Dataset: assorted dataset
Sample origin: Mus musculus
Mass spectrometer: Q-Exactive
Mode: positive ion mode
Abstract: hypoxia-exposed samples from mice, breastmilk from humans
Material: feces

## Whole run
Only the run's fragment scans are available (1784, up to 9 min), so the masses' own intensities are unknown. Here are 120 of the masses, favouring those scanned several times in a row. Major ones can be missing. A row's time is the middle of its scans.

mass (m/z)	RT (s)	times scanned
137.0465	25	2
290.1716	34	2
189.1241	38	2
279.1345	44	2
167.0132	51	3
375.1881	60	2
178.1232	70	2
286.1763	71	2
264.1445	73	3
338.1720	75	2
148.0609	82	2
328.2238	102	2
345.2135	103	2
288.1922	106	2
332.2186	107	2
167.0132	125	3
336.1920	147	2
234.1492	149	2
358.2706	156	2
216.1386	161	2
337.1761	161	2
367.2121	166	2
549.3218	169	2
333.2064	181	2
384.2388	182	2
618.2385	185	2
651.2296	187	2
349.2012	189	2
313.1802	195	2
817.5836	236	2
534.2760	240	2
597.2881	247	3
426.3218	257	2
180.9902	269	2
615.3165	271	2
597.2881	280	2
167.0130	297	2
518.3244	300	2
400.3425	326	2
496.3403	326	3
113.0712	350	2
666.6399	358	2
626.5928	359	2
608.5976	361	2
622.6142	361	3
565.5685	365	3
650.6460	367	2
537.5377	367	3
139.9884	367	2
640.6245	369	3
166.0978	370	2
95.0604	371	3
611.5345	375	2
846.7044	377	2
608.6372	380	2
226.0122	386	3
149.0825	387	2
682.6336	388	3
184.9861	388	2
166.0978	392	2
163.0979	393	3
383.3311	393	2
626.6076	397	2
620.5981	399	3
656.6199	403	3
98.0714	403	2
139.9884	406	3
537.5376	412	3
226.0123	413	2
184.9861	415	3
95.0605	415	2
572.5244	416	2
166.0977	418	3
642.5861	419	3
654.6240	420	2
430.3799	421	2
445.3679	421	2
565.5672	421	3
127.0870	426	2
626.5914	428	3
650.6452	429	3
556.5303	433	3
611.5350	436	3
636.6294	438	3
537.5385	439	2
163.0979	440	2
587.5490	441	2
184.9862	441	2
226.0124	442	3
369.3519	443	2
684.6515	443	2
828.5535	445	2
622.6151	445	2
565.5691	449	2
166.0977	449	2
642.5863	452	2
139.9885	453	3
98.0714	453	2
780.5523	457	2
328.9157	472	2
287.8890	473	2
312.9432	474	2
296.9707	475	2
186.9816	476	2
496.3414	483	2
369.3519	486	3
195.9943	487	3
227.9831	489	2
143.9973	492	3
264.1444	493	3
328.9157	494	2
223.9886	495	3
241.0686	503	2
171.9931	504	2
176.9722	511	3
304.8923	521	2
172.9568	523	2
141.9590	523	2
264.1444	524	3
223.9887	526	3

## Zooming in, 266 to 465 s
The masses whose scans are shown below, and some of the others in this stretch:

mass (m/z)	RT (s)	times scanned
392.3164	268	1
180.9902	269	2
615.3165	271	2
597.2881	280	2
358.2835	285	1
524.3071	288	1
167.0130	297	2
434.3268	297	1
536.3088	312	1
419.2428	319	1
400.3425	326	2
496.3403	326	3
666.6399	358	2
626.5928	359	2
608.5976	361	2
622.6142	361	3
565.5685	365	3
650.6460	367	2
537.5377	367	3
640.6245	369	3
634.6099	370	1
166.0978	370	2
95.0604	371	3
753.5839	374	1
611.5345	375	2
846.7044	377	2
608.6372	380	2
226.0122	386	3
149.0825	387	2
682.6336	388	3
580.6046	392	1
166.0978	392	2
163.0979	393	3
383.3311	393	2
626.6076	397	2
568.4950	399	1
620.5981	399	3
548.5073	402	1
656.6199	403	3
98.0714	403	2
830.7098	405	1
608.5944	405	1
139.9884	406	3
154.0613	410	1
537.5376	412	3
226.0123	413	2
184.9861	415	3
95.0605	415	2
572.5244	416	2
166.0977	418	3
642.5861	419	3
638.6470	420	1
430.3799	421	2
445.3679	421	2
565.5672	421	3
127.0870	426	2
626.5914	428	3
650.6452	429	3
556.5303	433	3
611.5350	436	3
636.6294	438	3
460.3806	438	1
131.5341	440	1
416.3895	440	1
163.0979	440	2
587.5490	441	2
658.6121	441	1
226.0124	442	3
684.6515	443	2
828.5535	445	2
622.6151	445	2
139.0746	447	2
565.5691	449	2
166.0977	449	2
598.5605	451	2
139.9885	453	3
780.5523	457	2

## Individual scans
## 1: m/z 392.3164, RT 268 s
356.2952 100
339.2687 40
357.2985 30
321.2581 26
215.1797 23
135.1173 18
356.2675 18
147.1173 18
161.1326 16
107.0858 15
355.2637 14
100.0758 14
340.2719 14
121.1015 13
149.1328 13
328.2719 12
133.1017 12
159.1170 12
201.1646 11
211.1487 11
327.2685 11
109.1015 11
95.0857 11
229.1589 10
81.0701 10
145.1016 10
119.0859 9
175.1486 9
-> Fragment formulas: 356.2952 C24H38NO+, 339.2687 C24H35O+, 321.2581 C24H33+, 215.1797 C16H23+, 147.1173 C11H15+, 135.1173 C10H15+. [M+H]+ of C24H41NO3; a weak lead is CC(CCC(N)=O)C1CCC2C3CCC4CC(O)CCC4(C)C3CC(O)C12C or something close to it. Class: Steroids and steroid derivatives.
Ranked candidates for C24H41NO3 [M+H]+:
  CC(CCC(N)=O)C1CCC2C3CCC4CC(O)CCC4(C)C3CC(O)C12C 0.38
  CC(CCC(N)=O)C1CCC2C3C(O)CC4CC(O)CCC4(C)C3CCC12C 0.11
  other 0.51

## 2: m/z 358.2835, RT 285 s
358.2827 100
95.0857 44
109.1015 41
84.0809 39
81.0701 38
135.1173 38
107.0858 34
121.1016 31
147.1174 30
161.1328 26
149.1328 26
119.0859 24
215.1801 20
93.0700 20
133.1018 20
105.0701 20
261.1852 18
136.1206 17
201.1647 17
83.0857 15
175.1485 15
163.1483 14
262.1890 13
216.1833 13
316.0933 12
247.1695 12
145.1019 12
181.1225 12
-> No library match. No formula scored well. Small ions: 135.1173 C10H15+, 109.1015 C8H13+, 95.0857 C7H11+, 84.0809 C5H10N+, 81.0701 C6H9+. Commonly read as 84.0809 (lysine or pipecolate immonium), though other structures fit.

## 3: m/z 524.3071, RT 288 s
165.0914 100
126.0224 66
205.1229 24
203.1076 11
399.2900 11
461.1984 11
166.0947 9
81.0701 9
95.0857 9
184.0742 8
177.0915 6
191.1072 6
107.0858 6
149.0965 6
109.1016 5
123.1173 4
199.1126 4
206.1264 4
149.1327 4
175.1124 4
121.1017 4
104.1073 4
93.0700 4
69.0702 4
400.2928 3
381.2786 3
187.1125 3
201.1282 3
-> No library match. No formula scored well. Small ions: 149.0965 C10H13O+, 109.1016 C8H13+, 107.0858 C8H11+, 95.0857 C7H11+, 81.0701 C6H9+.

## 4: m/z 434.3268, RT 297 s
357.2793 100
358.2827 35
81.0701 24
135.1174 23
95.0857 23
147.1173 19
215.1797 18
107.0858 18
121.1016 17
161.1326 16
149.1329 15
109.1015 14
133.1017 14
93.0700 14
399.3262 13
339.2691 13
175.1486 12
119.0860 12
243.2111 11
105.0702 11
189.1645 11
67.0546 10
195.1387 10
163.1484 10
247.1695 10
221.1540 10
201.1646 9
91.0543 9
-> Fragments: 357.2793 C24H37O2+, 81.0701 C6H9+. Ion formula probably C26H44NO4+.

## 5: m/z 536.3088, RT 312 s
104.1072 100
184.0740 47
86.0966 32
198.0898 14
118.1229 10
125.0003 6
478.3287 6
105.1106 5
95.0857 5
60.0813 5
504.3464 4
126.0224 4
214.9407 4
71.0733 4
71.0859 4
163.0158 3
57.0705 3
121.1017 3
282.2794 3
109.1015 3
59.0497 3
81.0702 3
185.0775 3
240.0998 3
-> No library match. No formula scored well. Small ions: 118.1229 C6H16NO+, 104.1072 C5H14NO+, 95.0857 C7H11+, 86.0966 C5H12N+. Commonly read as 104.1072 (choline), though other structures fit.

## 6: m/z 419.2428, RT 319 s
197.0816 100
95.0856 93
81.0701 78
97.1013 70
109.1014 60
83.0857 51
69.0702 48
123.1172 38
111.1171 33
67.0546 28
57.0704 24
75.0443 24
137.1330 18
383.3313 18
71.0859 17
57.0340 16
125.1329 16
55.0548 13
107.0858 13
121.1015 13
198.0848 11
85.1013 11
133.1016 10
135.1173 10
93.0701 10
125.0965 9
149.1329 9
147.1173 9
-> Fragments: 197.0816 C10H13O4+, 95.0856 C7H11+. Ion formula probably C24H35O6+.

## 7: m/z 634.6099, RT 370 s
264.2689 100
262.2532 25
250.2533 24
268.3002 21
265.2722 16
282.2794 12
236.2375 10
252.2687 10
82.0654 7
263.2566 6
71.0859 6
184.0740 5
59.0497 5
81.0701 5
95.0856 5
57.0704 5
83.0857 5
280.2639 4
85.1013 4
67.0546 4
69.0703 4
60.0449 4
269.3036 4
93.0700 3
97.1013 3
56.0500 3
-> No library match. No formula scored well. Small ions: 95.0856 C7H11+, 82.0654 C5H8N+, 81.0701 C6H9+, 71.0859 C5H11+, 59.0497 C3H7O+.

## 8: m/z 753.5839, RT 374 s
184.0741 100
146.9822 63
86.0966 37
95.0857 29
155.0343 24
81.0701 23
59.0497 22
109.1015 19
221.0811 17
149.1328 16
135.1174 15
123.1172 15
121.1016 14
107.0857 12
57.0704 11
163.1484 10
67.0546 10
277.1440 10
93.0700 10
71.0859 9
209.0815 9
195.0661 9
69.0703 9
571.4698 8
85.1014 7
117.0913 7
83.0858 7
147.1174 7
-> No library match. No formula scored well. Small ions: 155.0343 C7H7O4+, 95.0857 C7H11+, 86.0966 C5H12N+, 81.0701 C6H9+, 59.0497 C3H7O+.

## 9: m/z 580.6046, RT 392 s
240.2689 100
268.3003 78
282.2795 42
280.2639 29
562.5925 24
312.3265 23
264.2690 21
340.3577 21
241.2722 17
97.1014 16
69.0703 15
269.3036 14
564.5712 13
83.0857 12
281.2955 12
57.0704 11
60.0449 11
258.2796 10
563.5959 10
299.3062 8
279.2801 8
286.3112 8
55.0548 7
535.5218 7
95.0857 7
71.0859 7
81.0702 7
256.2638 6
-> Assigned ions: 282.2795 C18H36NO+, 268.3003 C18H38N+, 240.2689 C16H34N+. Likely formula C38H77NO2 ([M+H]+, ion C38H78NO2+).
Ranked candidates for C38H77NO2 [M+H]+:
  N-[(2S,3R)-3-hydroxyoctadecan-2-yl]icosanamide, CCCCCCCCCCCCCCCCCCCC(=O)NC(C)C(O)CCCCCCCCCCCCCCC 0.07
  CCCCCCCCCCCCCCCCCCCCCC(=O)NC(C)C(O)CCCCCCCCCCCCC (in silico) 0.05
  CCCCCCCCCCCCCCCCCCCCCC(=O)NC(O)CCCCCCCCCCCCCCC (in silico) 0.04
  other 0.84

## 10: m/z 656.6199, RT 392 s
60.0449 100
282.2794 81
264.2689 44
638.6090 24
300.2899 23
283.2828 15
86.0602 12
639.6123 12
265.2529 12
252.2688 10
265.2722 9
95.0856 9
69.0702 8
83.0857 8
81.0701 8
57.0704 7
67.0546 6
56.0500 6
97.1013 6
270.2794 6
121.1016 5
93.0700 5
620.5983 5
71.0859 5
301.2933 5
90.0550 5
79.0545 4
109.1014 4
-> Peaks explained: 282.2794 C18H36NO+, 60.0449 C2H6NO+. Ion formula C40H82NO5+; adduct and structure open. Class: Sphingolipids.

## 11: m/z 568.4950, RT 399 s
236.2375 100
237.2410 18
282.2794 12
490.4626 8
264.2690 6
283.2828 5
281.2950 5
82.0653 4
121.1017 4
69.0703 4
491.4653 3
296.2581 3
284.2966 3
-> Assigned product ions: 490.4626 C32H60NO2+, 282.2794 C18H36NO+, 264.2690 C18H34N+, 236.2375 C16H30N+. Ion formula probably C34H66NO5+.

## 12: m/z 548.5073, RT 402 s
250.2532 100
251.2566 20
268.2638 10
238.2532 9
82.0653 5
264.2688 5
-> Assigned ions: 268.2638 C17H34NO+, 264.2688 C18H34N+, 250.2532 C17H32N+, 238.2532 C16H32N+, 82.0653 C5H8N+. Tentatively the lipid Cer 35:3;O2 (C35H65NO3, [M+H]+).

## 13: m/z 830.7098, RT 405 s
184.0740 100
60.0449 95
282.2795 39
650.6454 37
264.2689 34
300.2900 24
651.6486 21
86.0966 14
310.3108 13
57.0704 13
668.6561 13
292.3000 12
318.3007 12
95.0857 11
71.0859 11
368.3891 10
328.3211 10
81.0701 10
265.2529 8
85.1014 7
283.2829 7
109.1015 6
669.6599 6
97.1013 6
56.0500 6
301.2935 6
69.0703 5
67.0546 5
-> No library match. No formula scored well. Precursor loses C6H10O5 to 668.6561, C6H12O6 to 650.6454. Small ions: 95.0857 C7H11+, 86.0966 C5H12N+, 71.0859 C5H11+, 60.0449 C2H6NO+, 57.0704 C4H9+.

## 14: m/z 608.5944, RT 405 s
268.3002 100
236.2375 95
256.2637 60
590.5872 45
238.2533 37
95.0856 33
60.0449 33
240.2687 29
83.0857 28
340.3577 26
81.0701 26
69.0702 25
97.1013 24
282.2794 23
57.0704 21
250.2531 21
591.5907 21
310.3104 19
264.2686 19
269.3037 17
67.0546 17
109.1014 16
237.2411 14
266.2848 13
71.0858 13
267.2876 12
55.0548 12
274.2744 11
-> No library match. No formula scored well. Small ions: 95.0856 C7H11+, 83.0857 C6H11+, 81.0701 C6H9+, 69.0702 C5H9+, 60.0449 C2H6NO+.

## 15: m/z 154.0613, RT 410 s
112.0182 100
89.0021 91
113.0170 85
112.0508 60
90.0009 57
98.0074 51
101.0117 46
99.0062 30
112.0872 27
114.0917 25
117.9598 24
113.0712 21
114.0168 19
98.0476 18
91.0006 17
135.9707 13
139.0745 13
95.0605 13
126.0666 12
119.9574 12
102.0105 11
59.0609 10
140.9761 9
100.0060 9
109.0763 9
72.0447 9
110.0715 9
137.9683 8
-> Fragments: 112.0508 C4H6N3O+, 95.0605 C5H7N2+. Ion formula probably C6H8N3O2+. Some main peaks are unassigned, so the spectrum may be mixed.

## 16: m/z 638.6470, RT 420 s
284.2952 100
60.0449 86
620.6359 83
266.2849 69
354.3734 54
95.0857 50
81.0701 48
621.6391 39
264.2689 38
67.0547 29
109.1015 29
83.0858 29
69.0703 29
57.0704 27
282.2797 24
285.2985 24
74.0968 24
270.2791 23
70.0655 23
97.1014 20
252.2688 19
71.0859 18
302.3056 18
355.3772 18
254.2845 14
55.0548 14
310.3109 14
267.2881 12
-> Assigned product ions: 620.6359 C41H82NO2+, 284.2952 C18H38NO+, 266.2849 C18H36N+, 60.0449 C2H6NO+. Tentatively the lipid Cer 41:0;O2 (C41H83NO3, [M+H]+).

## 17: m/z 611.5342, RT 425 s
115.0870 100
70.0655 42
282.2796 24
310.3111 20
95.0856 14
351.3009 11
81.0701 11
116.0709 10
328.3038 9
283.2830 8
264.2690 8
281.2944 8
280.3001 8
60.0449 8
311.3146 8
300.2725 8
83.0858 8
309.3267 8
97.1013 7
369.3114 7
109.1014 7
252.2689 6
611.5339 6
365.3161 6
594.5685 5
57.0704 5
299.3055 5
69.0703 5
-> Fragment formulas: 310.3111 C20H40NO+, 282.2796 C18H36NO+, 115.0870 C5H11N2O+, 70.0655 C4H8N+. [M+H]+ of C36H70N2O5; a weak lead is 5-amino-2-(9-tridecanoyloxyoctadecanoylamino)pentanoic acid, CCCCCCCCCCCCC(=O)OC(CCCCCCCCC)CCCCCCCC(=O)NC(CCCN)C(=O)O or something close to it. Class: Carboxylic acids and derivatives.

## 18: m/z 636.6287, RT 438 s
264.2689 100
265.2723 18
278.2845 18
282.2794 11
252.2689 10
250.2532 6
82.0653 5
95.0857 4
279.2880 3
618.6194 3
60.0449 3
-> [M+H]+ of Cer 18:1;O2/23:0, C41H81NO3 (rule-based lipid annotation). Double-bond positions are not determined.

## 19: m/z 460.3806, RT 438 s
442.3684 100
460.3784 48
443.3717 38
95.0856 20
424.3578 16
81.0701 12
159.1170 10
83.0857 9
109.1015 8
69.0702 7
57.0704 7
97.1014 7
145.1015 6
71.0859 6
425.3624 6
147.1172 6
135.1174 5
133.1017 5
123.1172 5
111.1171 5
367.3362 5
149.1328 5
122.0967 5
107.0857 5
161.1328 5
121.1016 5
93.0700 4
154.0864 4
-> Peaks explained: 442.3684 C29H48NO2+, 424.3578 C29H46NO+, 95.0856 C7H11+, 81.0701 C6H9+. Likely formula C29H49NO3 ([M+H]+, ion C29H50NO3+).

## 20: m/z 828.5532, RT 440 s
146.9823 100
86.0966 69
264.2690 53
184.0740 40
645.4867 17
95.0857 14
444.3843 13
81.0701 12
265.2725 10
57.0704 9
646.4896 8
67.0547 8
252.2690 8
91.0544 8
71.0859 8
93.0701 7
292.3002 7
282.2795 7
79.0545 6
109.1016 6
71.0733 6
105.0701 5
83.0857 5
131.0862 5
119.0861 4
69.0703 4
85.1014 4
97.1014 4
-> Fragment formulas: 146.9823 C2H5NaO4P+, 86.0966 C5H12N+. Likely formula C46H80NO8P ([M+Na]+, ion C46H80NNaO8P+). Class: Glycerophospholipids.

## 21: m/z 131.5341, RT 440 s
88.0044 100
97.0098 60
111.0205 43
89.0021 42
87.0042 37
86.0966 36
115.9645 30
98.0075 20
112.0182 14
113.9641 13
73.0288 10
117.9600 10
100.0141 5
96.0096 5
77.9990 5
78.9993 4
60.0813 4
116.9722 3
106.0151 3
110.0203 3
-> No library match. No formula scored well.

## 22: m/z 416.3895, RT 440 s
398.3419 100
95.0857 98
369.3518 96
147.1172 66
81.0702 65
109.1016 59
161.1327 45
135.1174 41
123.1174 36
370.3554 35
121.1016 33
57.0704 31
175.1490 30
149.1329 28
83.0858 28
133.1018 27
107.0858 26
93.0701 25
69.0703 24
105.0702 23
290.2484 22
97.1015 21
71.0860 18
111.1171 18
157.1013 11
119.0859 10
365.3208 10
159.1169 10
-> Fragments: 369.3518 C27H45+, 95.0857 C7H11+. Likely formula C28H49NO ([M+H]+, ion C28H50NO+).
Ranked candidates for C28H49NO [M+H]+:
  CC(C)CCCC(C)C1CCC2C3C(CN)C=C4CC(O)CCC4(C)C3CCC12C 0.05
  CONC1CCC2(C)C(=CCC3C2CCC2(C)C(C(C)CCCC(C)C)CCC32)C1 (in silico) 0.04
  CC(C)CCCC(C)C1CCC2C3CC=C4CC(O)CCC4(CCN)C3CCC12C 0.03
  CC(C)CCCC(C)C1CCC2C3CC=C4CC(NCO)CCC4(C)C3CCC12C (in silico) 0.03
  CC(C)CCCC(C)C1CCC2C3CC=C4CC(OCN)CCC4(C)C3CCC12C (in silico) 0.03
  other 0.82

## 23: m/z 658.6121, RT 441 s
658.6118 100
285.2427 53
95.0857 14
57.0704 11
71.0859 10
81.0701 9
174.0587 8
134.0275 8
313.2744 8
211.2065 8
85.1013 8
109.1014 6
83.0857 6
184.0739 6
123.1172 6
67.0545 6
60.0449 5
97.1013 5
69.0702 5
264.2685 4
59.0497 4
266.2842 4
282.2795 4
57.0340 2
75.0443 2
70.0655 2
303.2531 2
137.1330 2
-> Elutes with scan 18, and the two masses fit one molecule, C41H81NO3, as [M+H]+ there and [M+Na]+ here. Probably Cer 41:1;O2, C41H81NO3, as [M+Na]+. This ion alone may not settle the call.

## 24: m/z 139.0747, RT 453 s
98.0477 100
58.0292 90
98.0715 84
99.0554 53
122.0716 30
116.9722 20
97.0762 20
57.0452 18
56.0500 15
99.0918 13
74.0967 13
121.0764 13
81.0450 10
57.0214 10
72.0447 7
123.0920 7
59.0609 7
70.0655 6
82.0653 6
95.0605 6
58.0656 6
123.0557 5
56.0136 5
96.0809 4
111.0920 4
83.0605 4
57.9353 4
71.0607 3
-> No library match. No formula scored well. Small ions: 122.0716 C6H8N3+, 99.0554 C4H7N2O+, 98.0715 C4H8N3+, 97.0762 C5H9N2+, 74.0967 C4H12N+.

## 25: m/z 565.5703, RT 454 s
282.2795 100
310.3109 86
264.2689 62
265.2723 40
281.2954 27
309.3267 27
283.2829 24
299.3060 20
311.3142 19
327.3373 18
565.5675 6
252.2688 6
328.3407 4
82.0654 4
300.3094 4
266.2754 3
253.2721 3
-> Assigned product ions: 310.3109 C20H40NO+, 282.2795 C18H36NO+, 281.2954 C18H37N2+, 264.2689 C18H34N+. [M+H]+ of C36H72N2O2; probably N-[2-(hexadecanoylamino)ethyl]octadecanamide, CCCCCCCCCCCCCCCCCC(=O)NCCNC(=O)CCCCCCCCCCCCCCC or a near isomer.

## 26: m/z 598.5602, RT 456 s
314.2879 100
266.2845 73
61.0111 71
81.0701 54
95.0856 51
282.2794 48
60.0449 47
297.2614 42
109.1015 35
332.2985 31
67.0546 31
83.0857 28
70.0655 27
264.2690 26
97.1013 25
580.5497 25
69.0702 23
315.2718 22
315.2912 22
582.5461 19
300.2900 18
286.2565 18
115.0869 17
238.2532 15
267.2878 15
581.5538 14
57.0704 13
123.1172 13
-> Ion formula probably C37H76NO2S+.

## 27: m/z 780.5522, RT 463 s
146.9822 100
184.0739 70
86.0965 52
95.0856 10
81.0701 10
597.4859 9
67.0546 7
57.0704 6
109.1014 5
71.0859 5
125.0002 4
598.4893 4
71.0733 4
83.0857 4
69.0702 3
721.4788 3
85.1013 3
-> Fragment formulas: 184.0739 C5H15NO4P+, 95.0856 C7H11+, 86.0965 C5H12N+, 81.0701 C6H9+. Ion formula probably C44H79NO8P+. Class: Glycerophospholipids.

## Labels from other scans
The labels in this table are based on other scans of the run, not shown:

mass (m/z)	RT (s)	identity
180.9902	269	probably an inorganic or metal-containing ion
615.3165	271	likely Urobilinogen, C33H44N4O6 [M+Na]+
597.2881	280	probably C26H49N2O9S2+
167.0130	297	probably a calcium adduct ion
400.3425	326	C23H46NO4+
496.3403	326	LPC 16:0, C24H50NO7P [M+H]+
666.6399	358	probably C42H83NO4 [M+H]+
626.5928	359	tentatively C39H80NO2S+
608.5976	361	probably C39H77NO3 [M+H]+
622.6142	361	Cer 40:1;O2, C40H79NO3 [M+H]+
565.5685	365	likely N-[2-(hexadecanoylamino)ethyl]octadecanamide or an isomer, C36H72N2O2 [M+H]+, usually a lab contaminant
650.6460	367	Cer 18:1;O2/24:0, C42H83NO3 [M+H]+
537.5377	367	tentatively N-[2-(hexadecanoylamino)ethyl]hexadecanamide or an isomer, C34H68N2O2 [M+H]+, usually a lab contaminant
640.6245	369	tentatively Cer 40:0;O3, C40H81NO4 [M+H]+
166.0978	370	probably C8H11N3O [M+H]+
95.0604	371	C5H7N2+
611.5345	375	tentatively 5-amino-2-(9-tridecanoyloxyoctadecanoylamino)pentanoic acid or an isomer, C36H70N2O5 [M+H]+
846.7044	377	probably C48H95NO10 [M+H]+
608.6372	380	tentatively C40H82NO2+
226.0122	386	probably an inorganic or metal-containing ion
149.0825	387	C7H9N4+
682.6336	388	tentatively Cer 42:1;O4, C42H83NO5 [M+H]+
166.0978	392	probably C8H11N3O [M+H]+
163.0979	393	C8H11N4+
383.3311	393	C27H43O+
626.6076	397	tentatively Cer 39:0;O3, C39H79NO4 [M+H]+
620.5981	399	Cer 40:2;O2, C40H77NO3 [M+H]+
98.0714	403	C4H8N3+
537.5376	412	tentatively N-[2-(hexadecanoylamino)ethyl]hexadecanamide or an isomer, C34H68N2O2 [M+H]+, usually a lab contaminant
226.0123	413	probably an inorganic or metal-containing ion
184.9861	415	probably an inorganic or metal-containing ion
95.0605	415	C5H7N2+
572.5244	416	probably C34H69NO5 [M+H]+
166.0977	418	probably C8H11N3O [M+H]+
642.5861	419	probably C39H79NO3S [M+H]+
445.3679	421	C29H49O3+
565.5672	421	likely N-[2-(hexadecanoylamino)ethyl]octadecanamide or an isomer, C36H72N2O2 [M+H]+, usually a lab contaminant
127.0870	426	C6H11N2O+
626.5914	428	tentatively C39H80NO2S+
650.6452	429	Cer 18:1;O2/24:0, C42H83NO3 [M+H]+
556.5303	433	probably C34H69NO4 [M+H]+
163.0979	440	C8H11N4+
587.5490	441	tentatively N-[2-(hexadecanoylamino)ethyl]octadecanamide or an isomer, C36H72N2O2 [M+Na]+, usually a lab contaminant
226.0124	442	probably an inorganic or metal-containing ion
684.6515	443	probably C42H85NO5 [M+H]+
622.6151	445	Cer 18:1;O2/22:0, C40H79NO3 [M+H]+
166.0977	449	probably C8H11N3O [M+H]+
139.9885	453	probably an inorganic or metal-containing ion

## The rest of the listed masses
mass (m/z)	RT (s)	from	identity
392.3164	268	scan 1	tentatively CC(CCC(N)=O)C1CCC2C3CCC4CC(O)CCC4(C)C3CC(O)C12C or an isomer, C24H41NO3 [M+H]+
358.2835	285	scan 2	unassigned
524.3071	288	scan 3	unassigned
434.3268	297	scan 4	tentatively C26H44NO4+
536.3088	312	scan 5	unassigned
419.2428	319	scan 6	tentatively C24H35O6+
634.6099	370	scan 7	unassigned
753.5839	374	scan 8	unassigned
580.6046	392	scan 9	probably C38H77NO2 [M+H]+
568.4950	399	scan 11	tentatively C34H66NO5+
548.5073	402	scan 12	tentatively Cer 35:3;O2, C35H65NO3 [M+H]+
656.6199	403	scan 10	C40H82NO5+
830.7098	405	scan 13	unassigned
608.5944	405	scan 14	unassigned
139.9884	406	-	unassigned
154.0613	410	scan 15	tentatively C6H8N3O2+ (the spectrum may be mixed)
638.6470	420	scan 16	tentatively Cer 41:0;O2, C41H83NO3 [M+H]+
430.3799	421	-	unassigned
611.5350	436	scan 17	tentatively 5-amino-2-(9-tridecanoyloxyoctadecanoylamino)pentanoic acid or an isomer, C36H70N2O5 [M+H]+
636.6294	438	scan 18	Cer 18:1;O2/23:0, C41H81NO3 [M+H]+
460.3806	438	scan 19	probably C29H49NO3 [M+H]+
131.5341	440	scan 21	unassigned
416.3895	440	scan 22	probably C28H49NO [M+H]+
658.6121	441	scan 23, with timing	probably [M+Na]+ of the molecule that gives 636.6294 (Cer 18:1;O2/23:0)
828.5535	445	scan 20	probably C46H80NO8P [M+Na]+
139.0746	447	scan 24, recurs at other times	unassigned (perhaps background, or a peak's tail)
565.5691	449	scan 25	likely N-[2-(hexadecanoylamino)ethyl]octadecanamide or an isomer, C36H72N2O2 [M+H]+, usually a lab contaminant
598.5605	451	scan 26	tentatively C37H76NO2S+
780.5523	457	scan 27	tentatively C44H79NO8P+

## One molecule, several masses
- At 438 s, 2 masses probably come from one molecule, Cer 18:1;O2/23:0 (C41H81NO3): 636.6294 [M+H]+ and 658.6121 [M+Na]+.